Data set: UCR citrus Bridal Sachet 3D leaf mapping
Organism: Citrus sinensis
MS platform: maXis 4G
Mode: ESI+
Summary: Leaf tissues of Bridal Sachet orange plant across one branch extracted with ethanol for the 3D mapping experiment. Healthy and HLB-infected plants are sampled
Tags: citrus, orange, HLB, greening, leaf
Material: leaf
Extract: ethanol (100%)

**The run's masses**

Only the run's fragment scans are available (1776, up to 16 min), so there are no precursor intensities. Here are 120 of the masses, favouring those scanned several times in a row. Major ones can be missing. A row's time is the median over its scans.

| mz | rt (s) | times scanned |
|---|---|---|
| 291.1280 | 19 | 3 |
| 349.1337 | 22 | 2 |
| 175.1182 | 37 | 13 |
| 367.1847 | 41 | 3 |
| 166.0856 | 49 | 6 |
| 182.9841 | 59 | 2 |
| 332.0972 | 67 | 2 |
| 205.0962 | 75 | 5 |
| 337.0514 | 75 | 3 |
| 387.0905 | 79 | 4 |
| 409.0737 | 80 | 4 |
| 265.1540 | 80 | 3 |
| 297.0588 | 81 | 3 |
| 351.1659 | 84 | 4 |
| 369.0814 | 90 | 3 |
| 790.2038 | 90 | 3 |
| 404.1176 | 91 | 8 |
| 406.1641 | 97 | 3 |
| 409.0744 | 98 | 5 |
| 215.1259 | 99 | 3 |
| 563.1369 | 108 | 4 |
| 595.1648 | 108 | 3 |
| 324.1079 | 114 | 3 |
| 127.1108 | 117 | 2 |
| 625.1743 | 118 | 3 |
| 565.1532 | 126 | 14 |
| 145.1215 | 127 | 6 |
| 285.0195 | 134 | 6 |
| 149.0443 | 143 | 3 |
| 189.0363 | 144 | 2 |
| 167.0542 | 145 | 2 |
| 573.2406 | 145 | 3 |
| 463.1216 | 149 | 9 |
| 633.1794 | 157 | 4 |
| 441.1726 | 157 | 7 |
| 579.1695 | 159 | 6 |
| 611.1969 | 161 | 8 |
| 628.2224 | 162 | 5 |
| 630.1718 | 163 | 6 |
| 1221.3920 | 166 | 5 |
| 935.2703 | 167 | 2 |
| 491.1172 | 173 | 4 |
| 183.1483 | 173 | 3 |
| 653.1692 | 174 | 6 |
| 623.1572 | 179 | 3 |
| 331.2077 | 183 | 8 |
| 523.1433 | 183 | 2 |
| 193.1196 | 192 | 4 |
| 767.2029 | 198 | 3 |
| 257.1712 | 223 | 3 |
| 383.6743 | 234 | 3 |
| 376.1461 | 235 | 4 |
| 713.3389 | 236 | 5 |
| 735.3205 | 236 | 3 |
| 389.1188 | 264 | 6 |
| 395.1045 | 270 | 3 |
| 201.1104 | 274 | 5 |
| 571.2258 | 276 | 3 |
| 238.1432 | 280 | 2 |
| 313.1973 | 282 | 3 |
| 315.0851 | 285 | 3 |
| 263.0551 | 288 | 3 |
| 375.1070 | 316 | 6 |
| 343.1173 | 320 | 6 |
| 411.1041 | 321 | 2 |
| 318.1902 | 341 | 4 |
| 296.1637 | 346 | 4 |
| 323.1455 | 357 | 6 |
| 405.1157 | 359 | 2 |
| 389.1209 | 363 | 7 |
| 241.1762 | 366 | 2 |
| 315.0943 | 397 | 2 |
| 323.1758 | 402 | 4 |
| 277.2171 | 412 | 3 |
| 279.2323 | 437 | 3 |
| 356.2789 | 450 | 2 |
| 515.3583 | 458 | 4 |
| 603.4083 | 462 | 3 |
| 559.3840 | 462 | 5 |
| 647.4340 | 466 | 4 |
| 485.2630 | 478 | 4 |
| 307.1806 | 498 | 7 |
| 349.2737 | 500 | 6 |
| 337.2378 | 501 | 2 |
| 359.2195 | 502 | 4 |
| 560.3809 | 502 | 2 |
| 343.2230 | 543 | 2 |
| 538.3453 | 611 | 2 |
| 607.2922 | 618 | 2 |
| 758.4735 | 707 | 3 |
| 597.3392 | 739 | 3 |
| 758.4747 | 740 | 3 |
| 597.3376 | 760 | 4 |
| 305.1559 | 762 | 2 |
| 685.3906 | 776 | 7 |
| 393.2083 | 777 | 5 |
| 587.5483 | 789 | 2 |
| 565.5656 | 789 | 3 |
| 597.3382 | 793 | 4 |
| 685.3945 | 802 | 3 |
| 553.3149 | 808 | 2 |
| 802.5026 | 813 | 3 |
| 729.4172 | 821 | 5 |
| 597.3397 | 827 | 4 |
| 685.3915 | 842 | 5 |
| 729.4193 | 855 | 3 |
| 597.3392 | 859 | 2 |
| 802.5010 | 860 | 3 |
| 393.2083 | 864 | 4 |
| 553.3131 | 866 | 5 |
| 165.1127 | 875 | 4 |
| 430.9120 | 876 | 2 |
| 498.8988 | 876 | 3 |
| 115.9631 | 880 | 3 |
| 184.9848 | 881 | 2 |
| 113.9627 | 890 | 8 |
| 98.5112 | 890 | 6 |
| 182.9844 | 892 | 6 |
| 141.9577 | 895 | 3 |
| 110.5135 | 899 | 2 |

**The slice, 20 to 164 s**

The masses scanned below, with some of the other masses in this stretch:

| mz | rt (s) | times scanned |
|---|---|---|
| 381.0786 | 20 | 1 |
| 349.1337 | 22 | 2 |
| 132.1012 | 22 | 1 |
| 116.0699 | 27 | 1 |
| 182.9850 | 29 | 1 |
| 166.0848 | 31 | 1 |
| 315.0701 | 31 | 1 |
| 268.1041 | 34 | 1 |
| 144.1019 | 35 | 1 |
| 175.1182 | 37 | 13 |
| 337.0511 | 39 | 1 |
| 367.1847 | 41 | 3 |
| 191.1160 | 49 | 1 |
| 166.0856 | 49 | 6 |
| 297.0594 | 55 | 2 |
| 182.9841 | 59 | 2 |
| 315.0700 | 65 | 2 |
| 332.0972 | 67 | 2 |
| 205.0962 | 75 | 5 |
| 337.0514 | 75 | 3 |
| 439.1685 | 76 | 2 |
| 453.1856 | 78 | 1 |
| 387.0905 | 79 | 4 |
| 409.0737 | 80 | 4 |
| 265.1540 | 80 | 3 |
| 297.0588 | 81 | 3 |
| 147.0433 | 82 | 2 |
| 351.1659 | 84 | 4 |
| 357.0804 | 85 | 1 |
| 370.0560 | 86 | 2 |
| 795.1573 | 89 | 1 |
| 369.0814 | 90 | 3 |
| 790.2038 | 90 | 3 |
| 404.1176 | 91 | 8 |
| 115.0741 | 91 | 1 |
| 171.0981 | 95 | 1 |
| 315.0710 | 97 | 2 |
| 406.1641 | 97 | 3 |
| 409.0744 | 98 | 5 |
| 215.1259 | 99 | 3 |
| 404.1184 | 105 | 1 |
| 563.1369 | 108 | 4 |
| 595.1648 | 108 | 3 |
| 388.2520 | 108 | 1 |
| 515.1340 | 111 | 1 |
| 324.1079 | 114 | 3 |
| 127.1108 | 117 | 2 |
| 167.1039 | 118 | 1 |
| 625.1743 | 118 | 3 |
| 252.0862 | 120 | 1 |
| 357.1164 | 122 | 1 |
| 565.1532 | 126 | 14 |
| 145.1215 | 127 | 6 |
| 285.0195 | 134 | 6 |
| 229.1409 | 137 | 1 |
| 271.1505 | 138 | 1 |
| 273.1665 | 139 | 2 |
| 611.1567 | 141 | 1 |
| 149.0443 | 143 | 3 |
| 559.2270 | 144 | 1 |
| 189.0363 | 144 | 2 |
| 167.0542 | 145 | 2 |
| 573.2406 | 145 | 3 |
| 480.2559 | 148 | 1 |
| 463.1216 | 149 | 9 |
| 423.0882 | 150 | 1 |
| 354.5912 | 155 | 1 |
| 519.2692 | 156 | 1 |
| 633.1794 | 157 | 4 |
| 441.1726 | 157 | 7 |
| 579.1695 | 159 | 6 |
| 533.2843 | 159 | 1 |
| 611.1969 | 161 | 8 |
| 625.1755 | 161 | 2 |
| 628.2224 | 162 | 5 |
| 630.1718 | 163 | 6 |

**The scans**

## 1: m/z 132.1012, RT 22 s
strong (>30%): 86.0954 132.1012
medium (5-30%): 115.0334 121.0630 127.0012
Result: Ion C6H14NO2+, likely [M+H]+ of C6H13NO2; structure open. Likely class: Carboxylic acids and derivatives.
Assigned peaks: 132.1012 C6H14NO2+ precursor | 86.0954 C5H12N+ (loss of CH2O2)

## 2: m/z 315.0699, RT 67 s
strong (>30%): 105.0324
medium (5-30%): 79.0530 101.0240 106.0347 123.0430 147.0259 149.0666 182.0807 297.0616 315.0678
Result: Composition C13H15O9+; not identified further. This ion alone may not settle the call.
Assigned peaks: 315.0678 C13H15O9+ precursor | 297.0616 C13H13O8+ (loss of H2O) | 123.0430 C7H7O2+ | 105.0324 C7H5O+ | 101.0240 C4H5O3+ | 79.0530 C6H7+

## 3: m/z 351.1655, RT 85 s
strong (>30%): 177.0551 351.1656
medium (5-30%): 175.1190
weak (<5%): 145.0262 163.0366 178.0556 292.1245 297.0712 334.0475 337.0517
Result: Ion C16H23N4O5+, likely [M+H]+ of C16H22N4O5; structure open. Likely class: Carboxylic acids and derivatives.
Candidates for C16H22N4O5 [M+H]+, with the chance of each: 20% COc1cc(C=CC(=O)NC(CCCNC(=N)N)C(=O)O)ccc1O (in silico) | 6% COc1ccc(C=CC(=O)NC(CCCN=C(N)N)C(=O)O)cc1O | 74% other
Assigned peaks: 351.1656 C16H23N4O5+ precursor | 177.0551 C10H9O3+ | 175.1190 C6H15N4O2+

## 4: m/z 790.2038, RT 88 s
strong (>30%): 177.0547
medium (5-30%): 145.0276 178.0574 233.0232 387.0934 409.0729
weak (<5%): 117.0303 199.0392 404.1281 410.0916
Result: Ion C32H40NO22+, likely [2M+NH4]+ of C16H18O11; structure open. This ion alone may not settle the call.
Assigned peaks: 177.0547 C10H9O3+ | 145.0276 C9H5O2+

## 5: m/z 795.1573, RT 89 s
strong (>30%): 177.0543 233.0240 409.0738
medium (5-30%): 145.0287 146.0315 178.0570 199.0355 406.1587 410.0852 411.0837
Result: Elutes with scan 4, and the two masses fit one molecule, C16H18O11, as [2M+NH4]+ there and [2M+Na]+ here. So this ion is probably C32H36NaO22+.
Assigned peaks: 199.0355 C10H8NaO3+ | 177.0543 C10H9O3+ | 145.0287 C9H5O2+

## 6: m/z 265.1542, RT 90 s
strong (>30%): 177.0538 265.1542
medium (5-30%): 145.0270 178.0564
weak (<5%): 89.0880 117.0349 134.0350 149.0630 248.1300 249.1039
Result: [M+H]+, C14H20N2O3, c1(O)ccc(C=CC(=O)NCCCCN)cc1OC, Feruloylputrescine [level 2]. (Cinnamic acids and derivatives).
Assigned peaks: 265.1542 C14H21N2O3+ precursor | 177.0538 C10H9O3+ feruloyl acylium | 145.0270 C9H5O2+

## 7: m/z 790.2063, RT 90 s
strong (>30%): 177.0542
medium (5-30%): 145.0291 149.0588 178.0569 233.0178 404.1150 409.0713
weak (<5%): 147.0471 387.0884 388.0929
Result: Ion C32H40NO22+, likely [2M+NH4]+ of C16H18O11; structure open. This ion alone may not settle the call.
Assigned peaks: 177.0542 C10H9O3+ | 149.0588 C9H9O2+ | 145.0291 C9H5O2+

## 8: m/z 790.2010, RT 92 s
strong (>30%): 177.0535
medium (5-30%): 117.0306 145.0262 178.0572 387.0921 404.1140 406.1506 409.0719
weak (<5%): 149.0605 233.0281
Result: Ion C32H40NO22+, likely [2M+NH4]+ of C16H18O11; structure open. This ion alone may not settle the call.
Assigned peaks: 387.0921 C16H19O11+ | 177.0535 C10H9O3+

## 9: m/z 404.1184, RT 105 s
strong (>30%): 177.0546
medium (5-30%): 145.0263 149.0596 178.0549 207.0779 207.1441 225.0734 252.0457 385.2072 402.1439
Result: Composition C16H22NO11+; not identified further. This ion alone may not settle the call.
Assigned peaks: 225.0734 C11H13O5+ | 207.0779 C15H11O+ | 177.0546 C10H9O3+ | 149.0596 C9H9O2+ | 145.0263 C9H5O2+

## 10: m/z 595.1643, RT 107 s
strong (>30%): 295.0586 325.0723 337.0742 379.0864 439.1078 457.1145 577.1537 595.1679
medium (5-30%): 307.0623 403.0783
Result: Composition C27H31O15+; not identified further.
Assigned peaks: 595.1679 C27H31O15+ precursor | 577.1537 C27H29O14+ (loss of H2O) | 439.1078 C16H23O14+ | 379.0864 C14H19O12+ | 337.0742 C12H17O11+ | 307.0623 C11H15O10+ | 295.0586 C17H11O5+

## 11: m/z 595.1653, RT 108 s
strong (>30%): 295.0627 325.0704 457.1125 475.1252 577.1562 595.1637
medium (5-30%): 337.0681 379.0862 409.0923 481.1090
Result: Tentative: Vicenin 2 (C27H30O15, [M+H]+), C1(c2c(O)c(C3OC(CO)C(O)C(O)C3O)c(O)c3c(=O)cc(-c4ccc(O)cc4)oc23)OC(CO)C(O)C(O)C1O, or a close isomer. The isomer 5,7-dihydroxy-3-(4-hydroxyphenyl)-6,8-bis[3,4,5-trihydroxy-6-(hydroxymethyl)oxan-2-yl]chromen-4-one (O=c1c(-c2ccc(O)cc2)coc2c(C3OC(CO)C(O)C(O)C3O)c(O)c(C3OC(CO)C(O)C(O)C3O)c(O)c12) fits about as well. Compound class: Phenylpropanoids and polyketides / Flavonoids.
Assigned peaks: 595.1637 C27H31O15+ precursor | 577.1562 C27H29O14+ (loss of H2O) | 481.1090 C25H21O10+ | 475.1252 C23H23O11+ | 457.1125 C23H21O10+ | 409.0923 C15H21O13+ | 379.0862 C14H19O12+ | 337.0681 C19H13O6+ | 325.0704 C18H13O6+ | 295.0627 C10H15O10+

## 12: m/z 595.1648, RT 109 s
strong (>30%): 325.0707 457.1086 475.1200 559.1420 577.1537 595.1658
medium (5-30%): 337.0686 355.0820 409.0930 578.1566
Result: [M+H]+ of C27H30O15. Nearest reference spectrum Vicenin 2, O1C(CO)C(O)C(O)C(O)C1c1c(O)c(C2OC(CO)C(O)C(O)C2O)c2oc(-c3ccc(O)cc3)cc(=O)c2c1O; the fit is partial, so an isomer is as likely. Belongs to Phenylpropanoids and polyketides > Flavonoids.
Assigned peaks: 595.1658 C27H31O15+ precursor | 577.1537 C27H29O14+ (loss of H2O) | 559.1420 C27H27O13+ (loss of 2 H2O) | 475.1200 C23H23O11+ | 457.1086 C23H21O10+ | 409.0930 C15H21O13+ | 355.0820 C19H15O7+ | 337.0686 C19H13O6+ | 325.0707 C18H13O6+

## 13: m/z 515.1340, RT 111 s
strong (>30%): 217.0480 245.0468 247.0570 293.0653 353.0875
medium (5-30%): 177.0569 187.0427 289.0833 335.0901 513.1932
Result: Best ion formula, uncertain: C22H27O14+. A better scan would help confirm this.
Assigned peaks: 353.0875 C16H17O9+ | 335.0901 C20H15O5+ | 293.0653 C14H13O7+ | 289.0833 C19H13O3+ | 247.0570 C13H11O5+ | 217.0480 C12H9O4+ | 187.0427 C4H11O8+

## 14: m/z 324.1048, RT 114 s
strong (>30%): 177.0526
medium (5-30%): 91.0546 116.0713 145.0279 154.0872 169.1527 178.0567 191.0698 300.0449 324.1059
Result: Composition C15H18NO7+; not identified further. A better scan would help confirm this.
Assigned peaks: 324.1059 C15H18NO7+ precursor | 191.0698 C11H11O3+ | 177.0526 C10H9O3+ | 154.0872 C8H12NO2+ | 145.0279 C9H5O2+ | 116.0713 C5H10NO2+ | 91.0546 C7H7+

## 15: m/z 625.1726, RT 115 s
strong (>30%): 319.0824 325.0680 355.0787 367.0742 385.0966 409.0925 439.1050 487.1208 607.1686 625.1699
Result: Composition C28H33O16+; not identified further.
Assigned peaks: 625.1699 C28H33O16+ precursor | 607.1686 C28H31O15+ (loss of H2O) | 487.1208 C24H23O11+ | 439.1050 C16H23O14+ | 409.0925 C15H21O13+ | 385.0966 C13H21O13+ | 355.0787 C19H15O7+ | 325.0680 C18H13O6+ | 319.0824 C16H15O7+

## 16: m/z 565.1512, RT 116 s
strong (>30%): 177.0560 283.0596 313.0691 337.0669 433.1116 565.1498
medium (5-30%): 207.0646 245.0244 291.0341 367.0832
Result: Ion C26H29O14+, likely [M+H]+ of C26H28O14; structure open.
Assigned peaks: 433.1116 C21H21O10+ | 337.0669 C19H13O6+ | 313.0691 C17H13O6+ | 291.0341 C10H11O10+ | 283.0596 C16H11O5+ | 207.0646 C11H11O4+

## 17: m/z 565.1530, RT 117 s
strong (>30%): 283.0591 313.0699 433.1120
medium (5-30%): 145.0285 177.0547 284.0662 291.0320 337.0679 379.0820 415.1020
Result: Level 3: C26H28O14 | [M+H]+ | Isovitexin 2''-O-arabinoside or isomer | O=c1cc(-c2ccc(O)cc2)oc2cc(O)c(C3OC(CO)C(O)C(O)C3OC3OCC(O)C(O)C3O)c(O)c12 Could also be O=c1c(-c2ccc(O)cc2)coc2c(C3OC(CO)C(O)C(OC4OCC(O)C(O)C4O)C3O)c(O)cc(O)c12. Compound class: Phenylpropanoids and polyketides / Flavonoids.
Assigned peaks: 433.1120 C21H21O10+ | 415.1020 C21H19O9+ | 379.0820 C14H19O12+ | 337.0679 C19H13O6+ | 313.0699 C17H13O6+ | 283.0591 C16H11O5+ | 145.0285 C9H5O2+

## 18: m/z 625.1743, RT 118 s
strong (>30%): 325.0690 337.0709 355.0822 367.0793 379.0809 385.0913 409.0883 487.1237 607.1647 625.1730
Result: Composition C28H33O16+; not identified further.
Assigned peaks: 625.1730 C28H33O16+ precursor | 607.1647 C28H31O15+ (loss of H2O) | 385.0913 C20H17O8+ | 367.0793 C20H15O7+ | 355.0822 C19H15O7+ | 337.0709 C19H13O6+ | 325.0690 C18H13O6+

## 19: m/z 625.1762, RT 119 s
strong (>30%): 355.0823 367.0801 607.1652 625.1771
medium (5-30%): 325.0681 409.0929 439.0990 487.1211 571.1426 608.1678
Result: Composition C28H33O16+; not identified further.
Assigned peaks: 625.1771 C28H33O16+ precursor | 607.1652 C28H31O15+ (loss of H2O) | 571.1426 C28H27O13+ (loss of 3 H2O) | 487.1211 C24H23O11+ | 409.0929 C15H21O13+ | 367.0801 C20H15O7+ | 325.0681 C18H13O6+

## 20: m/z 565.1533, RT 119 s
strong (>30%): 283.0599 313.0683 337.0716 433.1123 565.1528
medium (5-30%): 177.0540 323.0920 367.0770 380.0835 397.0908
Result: Tentative: Isovitexin 2''-O-arabinoside (C26H28O14, [M+H]+), O=c1cc(-c2ccc(O)cc2)oc2cc(O)c(C3OC(CO)C(O)C(O)C3OC3OCC(O)C(O)C3O)c(O)c12, or a close isomer. The spectrum does not separate it from O=c1c(-c2ccc(O)cc2)coc2c(C3OC(CO)C(O)C(OC4OCC(O)C(O)C4O)C3O)c(O)cc(O)c12. Compound class: Phenylpropanoids and polyketides / Flavonoids.
Assigned peaks: 565.1528 C26H29O14+ precursor | 433.1123 C21H21O10+ | 397.0908 C21H17O8+ | 367.0770 C20H15O7+ | 337.0716 C19H13O6+ | 323.0920 C19H15O5+ | 313.0683 C17H13O6+ | 283.0599 C16H11O5+

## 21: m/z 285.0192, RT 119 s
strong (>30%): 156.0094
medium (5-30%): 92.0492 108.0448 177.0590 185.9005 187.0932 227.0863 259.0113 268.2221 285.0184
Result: Sulfachloropyridazine, Nc1ccc(S(=O)(=O)Nc2ccc(Cl)nn2)cc1 or a close isomer (C10H9ClN4O2S, [M+H]+). Likely class: Benzene and substituted derivatives.
Candidates for C10H9ClN4O2S [M+H]+, with the chance of each: 43% Sulfachloropyridazine, Nc1ccc(S(=O)(=O)Nc2ccc(Cl)nn2)cc1 | 31% Sulfaclozine, Nc1ccc(S(=O)(=O)Nc2cncc(Cl)n2)cc1 | 5% sulfachlorpyrazine, Nc1ccc(S(=O)(=O)Nc2cnc(Cl)cn2)cc1 | 21% other
Assigned peaks: 285.0184 C10H10ClN4O2S+ precursor | 108.0448 C6H6NO+ | 92.0492 C6H6N+

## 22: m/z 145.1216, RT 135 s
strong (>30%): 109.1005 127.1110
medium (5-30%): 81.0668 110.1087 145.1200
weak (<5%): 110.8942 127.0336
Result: Ion C8H17O2+, likely [M+H]+ of C8H16O2; structure open.
Candidates for C8H16O2 [M+H]+, with the chance of each: 13% Tetrahydro-2,5-dimethyl-2H-pyranmethanol, CC1CCC(C)(CO)OC1 | 87% other
Assigned peaks: 127.1110 C8H15O+ (loss of H2O) | 109.1005 C8H13+ (loss of 2 H2O)

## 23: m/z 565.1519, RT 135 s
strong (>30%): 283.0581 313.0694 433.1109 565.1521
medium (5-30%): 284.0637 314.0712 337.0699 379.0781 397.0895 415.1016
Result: Ion C26H29O14+, likely [M+H]+ of C26H28O14; structure open.
Candidates for C26H28O14 [M+H]+, with the chance of each: 34% O=c1cc(-c2ccc(O)cc2)oc2c(C3OC(CO)C(O)C(O)C3OC3OCC(O)C(O)C3O)c(O)cc(O)c12 | 13% Isovitexin 2''-O-arabinoside, O=c1cc(-c2ccc(O)cc2)oc2cc(O)c(C3OC(CO)C(O)C(O)C3OC3OCC(O)C(O)C3O)c(O)c12 | 53% other
Assigned peaks: 565.1521 C26H29O14+ precursor | 433.1109 C21H21O10+ | 415.1016 C21H19O9+ | 397.0895 C21H17O8+ | 337.0699 C19H13O6+ | 313.0694 C17H13O6+ | 283.0581 C16H11O5+

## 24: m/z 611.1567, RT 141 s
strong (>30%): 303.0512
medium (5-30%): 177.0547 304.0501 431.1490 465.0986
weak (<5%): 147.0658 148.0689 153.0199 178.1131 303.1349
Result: Composition C27H31O16+; not identified further. Likely class: Flavonoids.
Candidates for C27H30O16 [M+H]+, with the chance of each: 7% RUTIN, CC1OC(OCC2OC(Oc3c(-c4ccc(O)c(O)c4)oc4cc(O)cc(O)c4c3=O)C(O)C(O)C2O)C(O)C(O)C1O | 3% CC(O)C1OC(Oc2cc(O)cc3oc(-c4ccc(O)c(O)c4)c(OC4OC(C(O)CO)C(O)C4O)c(=O)c23)C(O)C1O | 90% other
Assigned peaks: 465.0986 C21H21O12+ | 303.1349 C21H19O2+ | 303.0512 C15H11O7+ | 177.0547 C10H9O3+ | 147.0658 C6H11O4+

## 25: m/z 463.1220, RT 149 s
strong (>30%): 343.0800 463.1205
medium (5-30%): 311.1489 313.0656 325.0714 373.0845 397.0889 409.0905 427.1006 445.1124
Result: Composition C22H23O11+; not identified further. Likely class: Flavonoids.
Assigned peaks: 463.1205 C22H23O11+ precursor | 445.1124 C22H21O10+ (loss of H2O) | 427.1006 C22H19O9+ (loss of 2 H2O) | 409.0905 C22H17O8+ (loss of 3 H2O) | 397.0889 C21H17O8+ | 343.0800 C18H15O7+ | 325.0714 C18H13O6+

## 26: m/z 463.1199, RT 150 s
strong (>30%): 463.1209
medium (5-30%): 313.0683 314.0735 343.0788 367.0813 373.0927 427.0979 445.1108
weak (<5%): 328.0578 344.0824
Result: Composition C22H23O11+; not identified further. Likely class: Flavonoids.
Assigned peaks: 463.1209 C22H23O11+ precursor | 445.1108 C22H21O10+ (loss of H2O) | 427.0979 C22H19O9+ (loss of 2 H2O) | 373.0927 C19H17O8+ (loss of C3H6O3) | 367.0813 C20H15O7+ | 343.0788 C18H15O7+ | 313.0683 C17H13O6+

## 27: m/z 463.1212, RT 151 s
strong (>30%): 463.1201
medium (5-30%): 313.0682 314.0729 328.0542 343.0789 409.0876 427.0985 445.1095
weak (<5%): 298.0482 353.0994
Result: Composition C22H23O11+; not identified further. Likely class: Flavonoids.
Assigned peaks: 463.1201 C22H23O11+ precursor | 445.1095 C22H21O10+ (loss of H2O) | 427.0985 C22H19O9+ (loss of 2 H2O) | 409.0876 C22H17O8+ (loss of 3 H2O) | 353.0994 C20H17O6+ | 343.0789 C18H15O7+ | 313.0682 C17H13O6+

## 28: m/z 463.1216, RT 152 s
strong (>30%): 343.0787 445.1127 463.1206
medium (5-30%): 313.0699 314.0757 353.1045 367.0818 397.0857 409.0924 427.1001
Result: Composition C22H23O11+; not identified further. Likely class: Flavonoids. Possibly formed in the source.
Assigned peaks: 463.1206 C22H23O11+ precursor | 445.1127 C22H21O10+ (loss of H2O) | 427.1001 C22H19O9+ (loss of 2 H2O) | 409.0924 C22H17O8+ (loss of 3 H2O) | 367.0818 C20H15O7+ | 343.0787 C18H15O7+ | 313.0699 C17H13O6+

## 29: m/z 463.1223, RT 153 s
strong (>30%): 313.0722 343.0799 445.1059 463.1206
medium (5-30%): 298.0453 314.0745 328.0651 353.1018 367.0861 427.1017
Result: Composition C22H23O11+; not identified further. Likely class: Flavonoids. Possibly formed in the source.
Assigned peaks: 463.1206 C22H23O11+ precursor | 427.1017 C22H19O9+ (loss of 2 H2O) | 353.1018 C20H17O6+ | 343.0799 C18H15O7+ | 313.0722 C17H13O6+

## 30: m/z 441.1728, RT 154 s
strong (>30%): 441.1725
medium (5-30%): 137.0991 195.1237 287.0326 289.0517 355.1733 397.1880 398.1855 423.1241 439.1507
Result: Best ion formula, uncertain: C19H30NaO10+.

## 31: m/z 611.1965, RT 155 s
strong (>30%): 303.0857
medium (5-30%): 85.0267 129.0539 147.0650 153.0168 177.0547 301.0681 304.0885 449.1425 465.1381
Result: Neutral formula C28H34O15 ([M+H]+); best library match Hesperidin, SMILES COc1ccc(C2CC(=O)c3c(O)cc(OC4OC(COC5OC(C)C(O)C(O)C5O)C(O)C(O)C4O)cc3O2)cc1O. Stereochemistry is not determined. Class: Flavonoids.
Assigned peaks: 465.1381 C22H25O11+ | 449.1425 C22H25O10+ | 303.0857 C16H15O6+ | 177.0547 C10H9O3+ | 153.0168 C7H5O4+ | 147.0650 C6H11O4+ | 129.0539 C6H9O3+ | 85.0267 C4H5O2+

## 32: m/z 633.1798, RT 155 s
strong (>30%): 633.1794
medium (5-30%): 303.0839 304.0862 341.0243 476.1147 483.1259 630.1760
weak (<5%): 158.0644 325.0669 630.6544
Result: Appears at about the same time as scan 31, and together they fit one molecule, C28H34O15, as [M+H]+ there and [M+Na]+ here. So this ion is probably C28H34NaO15+.
Candidates for C28H34O15 [M+Na]+, with the chance of each: 10% Neohesperidin, COc1ccc(C2CC(=O)c3c(O)cc(OC4OC(CO)C(O)C(O)C4OC4OC(C)C(O)C(O)C4O)cc3O2)cc1O | 4% COc1cc(O)cc(C2CC(=O)c3c(O)cc(OC4OC(CO)C(O)C(O)C4OC4OC(C)C(O)C(O)C4O)cc3O2)c1 | 4% COc1ccc(C2CC(=O)c3c(O)cc(OC4OC(CO)C(OC5OC(C)C(O)C(O)C5O)C(O)C4O)cc3O2)cc1O | 3% COc1cccc(C2Oc3cc(OC4OC(CO)C(O)C(O)C4OC4OC(C)C(O)C(O)C4O)cc(O)c3C(=O)C2O)c1 | 79% other

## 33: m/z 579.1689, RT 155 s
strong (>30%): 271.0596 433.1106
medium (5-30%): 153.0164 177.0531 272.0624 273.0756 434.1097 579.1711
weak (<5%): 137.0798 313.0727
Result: [M+H]+ of C27H30O14; a weak lead is Isorhoifolin, CC1OC(OCC2OC(Oc3cc(O)c4c(=O)cc(-c5ccc(O)cc5)oc4c3)C(O)C(O)C2O)C(O)C(O)C1O or something close to it.
Assigned peaks: 579.1711 C27H31O14+ precursor | 433.1106 C21H21O10+ | 273.0756 C15H13O5+ | 271.0596 C15H11O5+ | 177.0531 C10H9O3+ | 153.0164 C7H5O4+

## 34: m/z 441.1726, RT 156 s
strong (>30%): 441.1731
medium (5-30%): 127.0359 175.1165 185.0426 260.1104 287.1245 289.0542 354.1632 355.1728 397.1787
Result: Best ion formula, uncertain: C19H30NaO10+.
Assigned peaks: 441.1731 C19H30NaO10+ precursor | 397.1787 C18H30NaO8+ (loss of CO2) | 127.0359 C4H8NaO3+

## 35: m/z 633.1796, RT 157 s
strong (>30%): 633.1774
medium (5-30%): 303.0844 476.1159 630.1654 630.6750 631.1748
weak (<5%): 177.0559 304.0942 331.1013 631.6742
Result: Comes out with scan 31, and together they fit one molecule, C28H34O15, as [M+H]+ there and [M+Na]+ here. Going by this scan only: [M+Na]+ of C28H34O15; probably COc1cc(C2CC(=O)c3c(O)cc(OC4OC(CO)C(O)C(O)C4OC4OC(C)C(O)C(O)C4O)cc3O2)ccc1O or a near isomer.

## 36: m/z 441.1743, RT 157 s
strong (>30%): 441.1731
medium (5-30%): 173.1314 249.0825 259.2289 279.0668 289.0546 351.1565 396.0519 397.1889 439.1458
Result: Best ion formula, uncertain: C19H30NaO10+. A better scan would help confirm this.

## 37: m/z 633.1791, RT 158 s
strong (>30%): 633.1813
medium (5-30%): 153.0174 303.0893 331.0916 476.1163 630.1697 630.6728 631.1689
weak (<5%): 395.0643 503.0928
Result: Comes out with scan 31, and together they fit one molecule, C28H34O15, as [M+H]+ there and [M+Na]+ here. That would make the ion C28H34NaO15+.
Candidates for C28H34O15 [M+Na]+, with the chance of each: 10% Hesperidin, COc1ccc(C2CC(=O)c3c(O)cc(OC4OC(COC5OC(C)C(O)C(O)C5O)C(O)C(O)C4O)cc3O2)cc1O | 3% Clematin, COc1cc(C2CC(=O)c3c(O)cc(OC4OC(COC5OC(C)C(O)C(O)C5O)C(O)C(O)C4O)cc3O2)ccc1O | 87% other
Assigned peaks: 633.1813 C28H34NaO15+ precursor | 331.0916 C19H16NaO4+ | 303.0893 C9H19O11+ | 153.0174 C7H5O4+

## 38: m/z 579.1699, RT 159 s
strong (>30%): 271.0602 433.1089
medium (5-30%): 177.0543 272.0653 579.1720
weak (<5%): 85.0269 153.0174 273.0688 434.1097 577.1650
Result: [M+H]+ of C27H30O14; a weak lead is Isorhoifolin, CC1OC(OCC2OC(Oc3cc(O)c4c(=O)cc(-c5ccc(O)cc5)oc4c3)C(O)C(O)C2O)C(O)C(O)C1O or something close to it.
Assigned peaks: 433.1089 C21H21O10+ | 271.0602 C15H11O5+ | 177.0543 C10H9O3+

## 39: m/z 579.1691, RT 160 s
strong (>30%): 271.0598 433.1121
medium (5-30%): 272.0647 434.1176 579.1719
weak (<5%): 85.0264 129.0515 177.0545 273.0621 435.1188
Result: [M+H]+ of C27H30O14; a weak lead is Isorhoifolin, CC1OC(OCC2OC(Oc3cc(O)c4c(=O)cc(-c5ccc(O)cc5)oc4c3)C(O)C(O)C2O)C(O)C(O)C1O or something close to it.
Assigned peaks: 579.1719 C27H31O14+ precursor | 433.1121 C21H21O10+ | 271.0598 C15H11O5+ | 177.0545 C10H9O3+

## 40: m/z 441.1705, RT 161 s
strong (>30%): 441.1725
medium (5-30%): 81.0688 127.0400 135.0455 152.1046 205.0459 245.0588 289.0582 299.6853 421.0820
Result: Best ion formula, uncertain: C19H30NaO10+. A better scan would help confirm this.

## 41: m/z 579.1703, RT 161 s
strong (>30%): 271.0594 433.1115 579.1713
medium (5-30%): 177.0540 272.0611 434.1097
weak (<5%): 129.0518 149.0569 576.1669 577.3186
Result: [M+H]+ of C27H30O14; a weak lead is Isorhoifolin, CC1OC(OCC2OC(Oc3cc(O)c4c(=O)cc(-c5ccc(O)cc5)oc4c3)C(O)C(O)C2O)C(O)C(O)C1O or something close to it.
Assigned peaks: 579.1713 C27H31O14+ precursor | 433.1115 C21H21O10+ | 271.0594 C15H11O5+ | 177.0540 C10H9O3+

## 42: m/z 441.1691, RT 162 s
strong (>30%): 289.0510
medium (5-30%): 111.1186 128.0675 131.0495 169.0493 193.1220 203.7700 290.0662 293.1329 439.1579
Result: Best ion formula, uncertain: C19H30NaO10+. A better scan would help confirm this.
Assigned peaks: 293.1329 C14H22NaO5+ | 289.0510 C9H14NaO9+ | 193.1220 C12H17O2+ | 169.0493 C8H9O4+ | 131.0495 C9H7O+

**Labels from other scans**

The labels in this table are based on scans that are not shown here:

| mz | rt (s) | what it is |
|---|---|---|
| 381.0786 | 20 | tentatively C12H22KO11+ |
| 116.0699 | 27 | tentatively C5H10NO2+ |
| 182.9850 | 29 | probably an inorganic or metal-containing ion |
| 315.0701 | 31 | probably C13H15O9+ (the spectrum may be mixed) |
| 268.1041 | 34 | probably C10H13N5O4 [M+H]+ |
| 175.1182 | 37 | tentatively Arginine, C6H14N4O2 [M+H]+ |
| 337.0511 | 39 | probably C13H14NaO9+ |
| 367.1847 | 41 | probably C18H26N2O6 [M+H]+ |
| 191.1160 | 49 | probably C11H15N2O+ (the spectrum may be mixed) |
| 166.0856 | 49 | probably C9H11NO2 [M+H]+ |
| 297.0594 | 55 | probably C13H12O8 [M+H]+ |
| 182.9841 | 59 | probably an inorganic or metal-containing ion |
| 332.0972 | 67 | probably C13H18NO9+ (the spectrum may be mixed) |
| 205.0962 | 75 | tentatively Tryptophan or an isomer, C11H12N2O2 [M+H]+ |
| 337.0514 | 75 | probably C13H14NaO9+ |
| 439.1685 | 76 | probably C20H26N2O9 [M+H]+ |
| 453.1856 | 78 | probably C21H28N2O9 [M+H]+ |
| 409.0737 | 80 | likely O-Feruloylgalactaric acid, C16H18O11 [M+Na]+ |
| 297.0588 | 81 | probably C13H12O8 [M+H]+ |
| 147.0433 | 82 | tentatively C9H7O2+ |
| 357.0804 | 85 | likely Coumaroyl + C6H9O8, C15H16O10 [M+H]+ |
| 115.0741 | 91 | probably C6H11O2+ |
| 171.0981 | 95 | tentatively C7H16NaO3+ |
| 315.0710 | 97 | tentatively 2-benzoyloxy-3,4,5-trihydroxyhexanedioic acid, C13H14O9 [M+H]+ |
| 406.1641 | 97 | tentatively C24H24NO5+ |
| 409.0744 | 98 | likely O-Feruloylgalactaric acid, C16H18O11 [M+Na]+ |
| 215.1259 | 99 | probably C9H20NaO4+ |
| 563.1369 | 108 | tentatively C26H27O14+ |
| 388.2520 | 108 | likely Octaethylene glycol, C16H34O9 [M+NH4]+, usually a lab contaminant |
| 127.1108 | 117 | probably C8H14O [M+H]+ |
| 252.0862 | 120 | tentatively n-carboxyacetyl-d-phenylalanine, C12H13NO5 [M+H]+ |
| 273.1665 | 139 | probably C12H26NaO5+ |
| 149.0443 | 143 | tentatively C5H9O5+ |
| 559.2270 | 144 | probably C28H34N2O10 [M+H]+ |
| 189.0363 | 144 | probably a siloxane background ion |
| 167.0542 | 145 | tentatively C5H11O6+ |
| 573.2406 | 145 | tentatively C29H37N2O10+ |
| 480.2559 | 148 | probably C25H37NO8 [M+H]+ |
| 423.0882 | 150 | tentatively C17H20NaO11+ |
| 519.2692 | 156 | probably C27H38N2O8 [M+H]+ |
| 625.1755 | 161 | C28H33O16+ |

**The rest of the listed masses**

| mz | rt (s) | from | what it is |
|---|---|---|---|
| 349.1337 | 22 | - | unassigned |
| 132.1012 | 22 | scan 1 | probably C6H13NO2 [M+H]+ |
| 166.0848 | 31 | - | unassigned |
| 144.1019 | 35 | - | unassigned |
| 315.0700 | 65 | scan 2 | probably C13H15O9+ |
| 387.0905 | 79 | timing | probably [M+H]+ of the molecule that gives 409.0737 (likely O-Feruloylgalactaric acid) |
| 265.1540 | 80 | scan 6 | putatively Feruloylputrescine, C14H20N2O3 [M+H]+ |
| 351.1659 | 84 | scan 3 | probably C16H22N4O5 [M+H]+ |
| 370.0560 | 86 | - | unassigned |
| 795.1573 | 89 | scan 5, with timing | probably [2M+Na]+ of the molecule that gives 790.2038 (C16H18O11) |
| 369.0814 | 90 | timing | probably [M+H-H2O]+ of the molecule that gives 790.2038 (C16H18O11) |
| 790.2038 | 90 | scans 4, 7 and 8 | probably C16H18O11 [2M+NH4]+ |
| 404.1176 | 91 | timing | probably [M+NH4]+ of the molecule that gives 790.2038 (C16H18O11) |
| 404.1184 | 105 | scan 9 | probably C16H22NO11+ |
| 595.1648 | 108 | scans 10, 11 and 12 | tentatively Vicenin 2 or an isomer, C27H30O15 [M+H]+ |
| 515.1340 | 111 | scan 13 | tentatively C22H27O14+ |
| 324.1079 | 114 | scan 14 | probably C15H18NO7+ |
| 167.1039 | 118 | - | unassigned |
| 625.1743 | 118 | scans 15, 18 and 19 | C28H33O16+ |
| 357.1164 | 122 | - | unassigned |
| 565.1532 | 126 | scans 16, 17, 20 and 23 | tentatively Isovitexin 2''-O-arabinoside or an isomer, C26H28O14 [M+H]+ |
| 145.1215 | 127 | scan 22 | probably C8H16O2 [M+H]+ |
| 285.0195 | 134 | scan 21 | Sulfachloropyridazine or an isomer, C10H9ClN4O2S [M+H]+, often an added standard |
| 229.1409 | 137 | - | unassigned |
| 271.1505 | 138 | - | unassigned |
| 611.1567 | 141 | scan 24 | C27H31O16+ |
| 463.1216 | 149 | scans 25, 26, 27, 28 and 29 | C22H23O11+ |
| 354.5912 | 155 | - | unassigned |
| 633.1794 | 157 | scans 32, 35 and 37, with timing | likely COc1cc(C2CC(=O)c3c(O)cc(OC4OC(CO)C(O)C(O)C4OC4OC(C)C(O)C(O)C4O)cc3O2)ccc1O or an isomer, C28H34O15 [M+Na]+, though it may just be [M+Na]+ of the molecule that gives 611.1969 (putatively Hesperidin or an isomer) |
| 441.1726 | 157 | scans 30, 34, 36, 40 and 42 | tentatively C19H30NaO10+ |
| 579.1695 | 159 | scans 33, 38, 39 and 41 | tentatively Isorhoifolin or an isomer, C27H30O14 [M+H]+ |
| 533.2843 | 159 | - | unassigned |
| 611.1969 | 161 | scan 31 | putatively Hesperidin or an isomer, C28H34O15 [M+H]+ |
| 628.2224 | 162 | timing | probably [M+NH4]+ of the molecule that gives 611.1969 (putatively Hesperidin or an isomer) |
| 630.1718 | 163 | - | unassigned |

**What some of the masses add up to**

- At 80 s, 2 masses probably come from one molecule, likely O-Feruloylgalactaric acid (C16H18O11): 409.0737 [M+Na]+ and 387.0905 [M+H]+.
- At 90 s, 4 masses probably come from one molecule, C16H18O11: 790.2038 [2M+NH4]+, 404.1176 [M+NH4]+, 369.0814 [M+H-H2O]+ and 795.1573 [2M+Na]+.
- At 161 s, 2 masses probably come from one molecule, putatively Hesperidin or an isomer (C28H34O15): 611.1969 [M+H]+ and 628.2224 [M+NH4]+.